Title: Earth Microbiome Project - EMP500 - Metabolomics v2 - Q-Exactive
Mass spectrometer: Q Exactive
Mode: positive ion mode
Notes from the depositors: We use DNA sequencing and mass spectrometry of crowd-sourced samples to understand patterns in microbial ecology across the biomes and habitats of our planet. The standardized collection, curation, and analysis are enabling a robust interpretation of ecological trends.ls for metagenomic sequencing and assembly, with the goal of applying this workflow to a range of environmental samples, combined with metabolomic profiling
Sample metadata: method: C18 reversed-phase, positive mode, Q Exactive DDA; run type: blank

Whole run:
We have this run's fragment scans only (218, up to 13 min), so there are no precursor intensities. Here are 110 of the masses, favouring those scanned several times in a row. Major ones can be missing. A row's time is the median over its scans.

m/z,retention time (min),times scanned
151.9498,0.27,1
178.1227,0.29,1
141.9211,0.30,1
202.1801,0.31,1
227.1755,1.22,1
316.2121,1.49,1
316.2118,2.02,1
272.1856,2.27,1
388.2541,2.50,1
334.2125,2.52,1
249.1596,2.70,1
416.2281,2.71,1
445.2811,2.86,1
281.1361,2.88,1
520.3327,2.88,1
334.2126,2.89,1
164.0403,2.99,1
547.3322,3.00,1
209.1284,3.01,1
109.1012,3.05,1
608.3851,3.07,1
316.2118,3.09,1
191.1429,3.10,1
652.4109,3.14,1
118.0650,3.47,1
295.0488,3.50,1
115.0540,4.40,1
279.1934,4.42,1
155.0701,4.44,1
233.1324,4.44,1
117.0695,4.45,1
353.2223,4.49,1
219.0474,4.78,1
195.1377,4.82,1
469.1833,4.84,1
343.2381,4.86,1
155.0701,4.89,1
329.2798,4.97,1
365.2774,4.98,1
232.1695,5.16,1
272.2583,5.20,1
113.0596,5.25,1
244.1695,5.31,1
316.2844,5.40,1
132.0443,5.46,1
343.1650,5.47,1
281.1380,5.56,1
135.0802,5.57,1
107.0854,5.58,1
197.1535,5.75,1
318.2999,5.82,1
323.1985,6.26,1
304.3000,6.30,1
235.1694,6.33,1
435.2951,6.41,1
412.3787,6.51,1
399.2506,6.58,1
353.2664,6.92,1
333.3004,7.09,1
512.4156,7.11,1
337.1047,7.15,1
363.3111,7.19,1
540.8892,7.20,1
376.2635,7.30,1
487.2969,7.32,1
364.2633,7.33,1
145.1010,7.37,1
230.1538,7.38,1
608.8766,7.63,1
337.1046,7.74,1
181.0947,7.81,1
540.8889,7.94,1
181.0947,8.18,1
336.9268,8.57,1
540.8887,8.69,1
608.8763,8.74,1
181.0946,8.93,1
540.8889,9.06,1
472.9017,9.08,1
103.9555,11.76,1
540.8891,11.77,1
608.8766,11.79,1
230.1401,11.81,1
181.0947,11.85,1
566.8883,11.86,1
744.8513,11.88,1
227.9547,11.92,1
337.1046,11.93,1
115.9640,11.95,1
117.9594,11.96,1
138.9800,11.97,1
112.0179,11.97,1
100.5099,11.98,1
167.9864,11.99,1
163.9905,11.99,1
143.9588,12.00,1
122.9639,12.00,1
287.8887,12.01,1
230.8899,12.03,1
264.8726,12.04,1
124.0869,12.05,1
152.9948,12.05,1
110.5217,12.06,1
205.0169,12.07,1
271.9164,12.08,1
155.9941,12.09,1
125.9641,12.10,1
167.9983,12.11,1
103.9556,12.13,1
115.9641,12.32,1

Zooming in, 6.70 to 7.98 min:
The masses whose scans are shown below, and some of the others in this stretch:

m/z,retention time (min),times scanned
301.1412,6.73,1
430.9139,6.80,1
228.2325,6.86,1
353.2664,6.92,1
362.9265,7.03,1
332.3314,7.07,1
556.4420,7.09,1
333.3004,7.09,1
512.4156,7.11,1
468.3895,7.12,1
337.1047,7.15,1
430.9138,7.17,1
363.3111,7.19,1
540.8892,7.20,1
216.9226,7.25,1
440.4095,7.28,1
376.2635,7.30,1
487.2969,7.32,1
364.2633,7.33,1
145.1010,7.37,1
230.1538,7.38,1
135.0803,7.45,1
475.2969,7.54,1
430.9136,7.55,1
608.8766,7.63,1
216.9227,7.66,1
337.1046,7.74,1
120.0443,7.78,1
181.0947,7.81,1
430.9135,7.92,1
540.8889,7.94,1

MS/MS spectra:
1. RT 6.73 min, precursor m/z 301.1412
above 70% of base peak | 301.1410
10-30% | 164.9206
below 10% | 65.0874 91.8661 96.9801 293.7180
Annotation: Ion formula probably C16H22NaO4+. A better scan would help confirm this.

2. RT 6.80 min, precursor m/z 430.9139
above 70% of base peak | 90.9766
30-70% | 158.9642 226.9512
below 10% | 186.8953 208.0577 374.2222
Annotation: Likely salt cluster ion.

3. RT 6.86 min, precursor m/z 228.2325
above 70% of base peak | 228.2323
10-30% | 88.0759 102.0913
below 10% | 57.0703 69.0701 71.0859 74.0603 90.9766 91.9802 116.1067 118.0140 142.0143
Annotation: [M+H]+ of C14H29NO; probably Tetradecanamide, CCCCCCCCCCCCCC(N)=O or a near isomer.
Peak formulas, by exact mass: 57.0703: C4H9+; 69.0701: C5H9+; 71.0859: C5H11+; 74.0603: C3H8NO+; 88.0759: C4H10NO+; 102.0913: C5H12NO+; 116.1067: C6H14NO+; 228.2323: precursor

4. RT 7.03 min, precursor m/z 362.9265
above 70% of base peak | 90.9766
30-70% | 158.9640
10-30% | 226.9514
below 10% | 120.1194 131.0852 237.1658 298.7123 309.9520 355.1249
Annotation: Likely salt cluster ion.

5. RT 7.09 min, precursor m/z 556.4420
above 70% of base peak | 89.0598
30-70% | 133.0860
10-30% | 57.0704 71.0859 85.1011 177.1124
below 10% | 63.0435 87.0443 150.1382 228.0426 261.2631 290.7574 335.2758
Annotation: [M+NH4]+ of C28H58O9; probably Octaethylene glycol monododecyl ether, CCCCCCCCCCCCOCCOCCOCCOCCOCCOCCOCCOCCO or a near isomer.
Peak formulas, by exact mass: 57.0704: C4H9+; 63.0435: C2H7O2+; 71.0859: C5H11+; 85.1011: C6H13+; 87.0443: C4H7O2+; 89.0598: C4H9O2+; 133.0860: C6H13O3+; 177.1124: C8H17O4+

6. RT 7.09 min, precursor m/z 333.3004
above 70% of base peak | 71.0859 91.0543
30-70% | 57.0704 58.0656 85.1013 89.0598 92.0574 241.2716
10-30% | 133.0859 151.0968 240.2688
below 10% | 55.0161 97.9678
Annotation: Tentatively 2-[2-(2-tridecoxyethoxy)ethoxy]ethanol, CCCCCCCCCCCCCOCCOCCOCCO or a related isomer (C19H40O4, [M+H]+).
Peak formulas, by exact mass: 57.0704: C4H9+; 71.0859: C5H11+; 85.1013: C6H13+; 91.0543: C7H7+; 151.0968: C6H15O4+

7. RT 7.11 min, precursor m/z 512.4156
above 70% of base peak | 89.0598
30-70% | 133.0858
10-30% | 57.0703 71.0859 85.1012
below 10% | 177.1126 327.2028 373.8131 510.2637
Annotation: Tentatively Dodecylheptaglycol, CCCCCCCCCCCCOCCOCCOCCOCCOCCOCCOCCO or a related isomer (C26H54O8, [M+NH4]+).
Peak formulas, by exact mass: 57.0703: C4H9+; 71.0859: C5H11+; 85.1012: C6H13+; 89.0598: C4H9O2+; 133.0858: C6H13O3+; 177.1126: C8H17O4+

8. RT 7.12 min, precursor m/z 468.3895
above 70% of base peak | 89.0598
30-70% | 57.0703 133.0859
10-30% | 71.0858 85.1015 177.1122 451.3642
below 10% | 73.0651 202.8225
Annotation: Tentatively Hexaethylene glycol monododecyl ether, CCCCCCCCCCCCOCCOCCOCCOCCOCCOCCO or a related isomer (C24H50O7, [M+NH4]+).
Peak formulas, by exact mass: 57.0703: C4H9+; 71.0858: C5H11+; 73.0651: C4H9O+; 85.1015: C6H13+; 451.3642: C24H51O7+ (NH3 lost)

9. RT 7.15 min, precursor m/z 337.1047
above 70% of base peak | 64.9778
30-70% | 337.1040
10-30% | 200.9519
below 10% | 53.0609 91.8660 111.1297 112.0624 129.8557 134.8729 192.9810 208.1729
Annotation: Ion formula probably C18H18NaO5+. A better scan would help confirm this. Much of the strong signal is not assigned to this ion.

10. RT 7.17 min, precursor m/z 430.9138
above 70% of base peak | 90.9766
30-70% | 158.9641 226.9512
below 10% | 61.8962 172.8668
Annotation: Likely salt cluster ion.

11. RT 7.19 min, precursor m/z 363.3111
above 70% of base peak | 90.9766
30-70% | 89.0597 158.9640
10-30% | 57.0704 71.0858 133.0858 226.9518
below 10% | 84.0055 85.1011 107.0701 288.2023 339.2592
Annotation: Ion formula probably C20H43O5+. Much of the strong signal is not assigned to this ion.

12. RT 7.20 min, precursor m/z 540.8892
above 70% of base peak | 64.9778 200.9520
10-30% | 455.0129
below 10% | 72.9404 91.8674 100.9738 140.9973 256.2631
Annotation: Likely inorganic or metal-containing ion.

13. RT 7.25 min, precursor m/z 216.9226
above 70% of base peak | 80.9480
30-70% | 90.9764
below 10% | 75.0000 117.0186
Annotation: Likely inorganic or metal-containing ion.

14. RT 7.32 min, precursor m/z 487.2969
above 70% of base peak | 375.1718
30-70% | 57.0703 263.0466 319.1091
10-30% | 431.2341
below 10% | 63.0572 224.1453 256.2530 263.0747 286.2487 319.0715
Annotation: Tentatively CC(C)(C)c1cc2c(c(C(C)(C)C)c1)OP(=O)(O)Oc1c(cc(C(C)(C)C)cc1C(C)(C)C)C2 (C29H43O4P, [M+H]+).
Structure candidates for C29H43O4P [M+H]+, most likely first: CC(C)(C)c1cc2c(c(C(C)(C)C)c1)OP(=O)(O)Oc1c(cc(C(C)(C)C)cc1C(C)(C)C)C2: 53%; CC(C)(C)c1ccc2c(C(C)(C)C)c1Cc1c(C(C)(C)C)ccc(c1C(C)(C)C)OP(=O)(O)O2: 4%; COP1(=O)Oc2c(cc(C(C)(C)C)cc2C(C)(C)C)-c2cc(C(C)(C)C)cc(C(C)(C)C)c2O1: 4%; CC(C)(C)c1cc2c(c(C(C)(C)C)c1)Cc1c(cc(C(C)(C)C)cc1C(C)(C)C)OP(=O)(O)O2: 4%; not listed: 35%
Peak formulas, by exact mass: 57.0703: C4H9+; 263.0466: C13H12O4P+; 319.1091: C17H20O4P+; 375.1718: C21H28O4P+; 431.2341: C25H36O4P+ (C4H8 lost)

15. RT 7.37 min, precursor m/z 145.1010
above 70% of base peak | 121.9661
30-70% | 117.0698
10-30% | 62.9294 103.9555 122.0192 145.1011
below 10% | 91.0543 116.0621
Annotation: The ion is C11H13+. A better scan would help confirm this. Much of the strong signal is not assigned to this ion.

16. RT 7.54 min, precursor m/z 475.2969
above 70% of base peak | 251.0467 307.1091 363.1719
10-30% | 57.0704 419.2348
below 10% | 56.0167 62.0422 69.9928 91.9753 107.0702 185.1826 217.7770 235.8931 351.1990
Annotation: Tentatively bis(2,4-ditert-butylphenyl) hydrogen phosphate, CC(C)(C)c1ccc(OP(=O)(O)Oc2ccc(C(C)(C)C)cc2C(C)(C)C)c(C(C)(C)C)c1 (C28H43O4P, [M+H]+). Likely class: Organic phosphoric acids and derivatives.
Structure candidates for C28H43O4P [M+H]+, most likely first: bis(2,4-ditert-butylphenyl) hydrogen phosphate, CC(C)(C)c1ccc(OP(=O)(O)Oc2ccc(C(C)(C)C)cc2C(C)(C)C)c(C(C)(C)C)c1: 58%; not listed: 42%
Peak formulas, by exact mass: 57.0704: C4H9+; 251.0467: C12H12O4P+; 307.1091: C16H20O4P+; 363.1719: C20H28O4P+; 419.2348: C24H36O4P+ (C4H8 lost)

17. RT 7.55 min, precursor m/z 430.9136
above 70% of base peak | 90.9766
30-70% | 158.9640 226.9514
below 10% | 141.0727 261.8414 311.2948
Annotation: Likely salt cluster ion.

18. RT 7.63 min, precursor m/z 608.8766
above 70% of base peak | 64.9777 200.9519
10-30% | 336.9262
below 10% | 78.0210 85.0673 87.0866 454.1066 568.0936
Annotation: Likely inorganic or metal-containing ion.

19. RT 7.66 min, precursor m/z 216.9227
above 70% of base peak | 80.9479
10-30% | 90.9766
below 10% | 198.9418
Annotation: Likely salt cluster ion: C2O2ClF3Na3+. A better scan would help confirm this.

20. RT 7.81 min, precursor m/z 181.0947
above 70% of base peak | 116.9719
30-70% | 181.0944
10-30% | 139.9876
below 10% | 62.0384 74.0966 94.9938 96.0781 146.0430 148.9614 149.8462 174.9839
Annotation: Ion formula probably C7H14N2NaO2+. Much of the strong signal is not assigned to this ion.

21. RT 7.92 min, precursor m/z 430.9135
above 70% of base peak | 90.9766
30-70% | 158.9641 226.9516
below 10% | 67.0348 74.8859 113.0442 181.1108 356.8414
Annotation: Likely salt cluster ion.

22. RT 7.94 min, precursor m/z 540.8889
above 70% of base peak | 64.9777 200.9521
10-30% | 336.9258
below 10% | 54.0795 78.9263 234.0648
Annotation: Likely inorganic or metal-containing ion.

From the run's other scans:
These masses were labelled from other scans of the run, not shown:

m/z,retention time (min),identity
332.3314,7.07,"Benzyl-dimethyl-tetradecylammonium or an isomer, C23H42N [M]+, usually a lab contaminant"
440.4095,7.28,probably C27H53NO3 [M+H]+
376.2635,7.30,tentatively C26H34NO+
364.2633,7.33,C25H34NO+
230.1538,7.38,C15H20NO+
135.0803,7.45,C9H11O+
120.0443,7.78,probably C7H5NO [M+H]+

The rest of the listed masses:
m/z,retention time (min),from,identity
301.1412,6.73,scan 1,tentatively C16H22NaO4+
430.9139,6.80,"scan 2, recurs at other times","probably a salt cluster ion (perhaps background, or a peak's tail)"
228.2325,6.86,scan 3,"likely Tetradecanamide or an isomer, C14H29NO [M+H]+, usually a lab contaminant"
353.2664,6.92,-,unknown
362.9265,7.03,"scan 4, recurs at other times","probably a salt cluster ion (perhaps background, or a peak's tail)"
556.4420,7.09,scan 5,"likely Octaethylene glycol monododecyl ether or an isomer, C28H58O9 [M+NH4]+, usually a lab contaminant"
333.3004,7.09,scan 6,"tentatively 2-[2-(2-tridecoxyethoxy)ethoxy]ethanol or an isomer, C19H40O4 [M+H]+, usually a lab contaminant"
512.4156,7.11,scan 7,"tentatively Dodecylheptaglycol or an isomer, C26H54O8 [M+NH4]+, usually a lab contaminant"
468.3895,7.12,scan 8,"tentatively Hexaethylene glycol monododecyl ether or an isomer, C24H50O7 [M+NH4]+, usually a lab contaminant"
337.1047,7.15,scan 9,tentatively C18H18NaO5+ (the spectrum may be mixed)
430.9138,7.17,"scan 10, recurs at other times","probably a salt cluster ion (perhaps background, or a peak's tail)"
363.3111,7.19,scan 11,tentatively C20H43O5+ (the spectrum may be mixed)
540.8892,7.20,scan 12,probably an inorganic or metal-containing ion
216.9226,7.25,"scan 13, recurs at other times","probably an inorganic or metal-containing ion (perhaps background, or a peak's tail)"
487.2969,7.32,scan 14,"tentatively CC(C)(C)c1cc2c(c(C(C)(C)C)c1)OP(=O)(O)Oc1c(cc(C(C)(C)C)cc1C(C)(C)C)C2, C29H43O4P [M+H]+, usually a lab contaminant"
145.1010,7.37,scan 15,probably C11H13+ (the spectrum may be mixed)
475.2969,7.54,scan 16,"tentatively bis(2,4-ditert-butylphenyl) hydrogen phosphate, C28H43O4P [M+H]+, usually a lab contaminant"
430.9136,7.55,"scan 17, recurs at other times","probably a salt cluster ion (perhaps background, or a peak's tail)"
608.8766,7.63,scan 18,probably an inorganic or metal-containing ion
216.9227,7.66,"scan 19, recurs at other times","probably a salt cluster ion (perhaps background, or a peak's tail)"
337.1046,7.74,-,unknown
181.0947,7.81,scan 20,tentatively C7H14N2NaO2+ (the spectrum may be mixed)
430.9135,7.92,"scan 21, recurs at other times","probably a salt cluster ion (perhaps background, or a peak's tail)"
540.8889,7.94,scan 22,probably an inorganic or metal-containing ion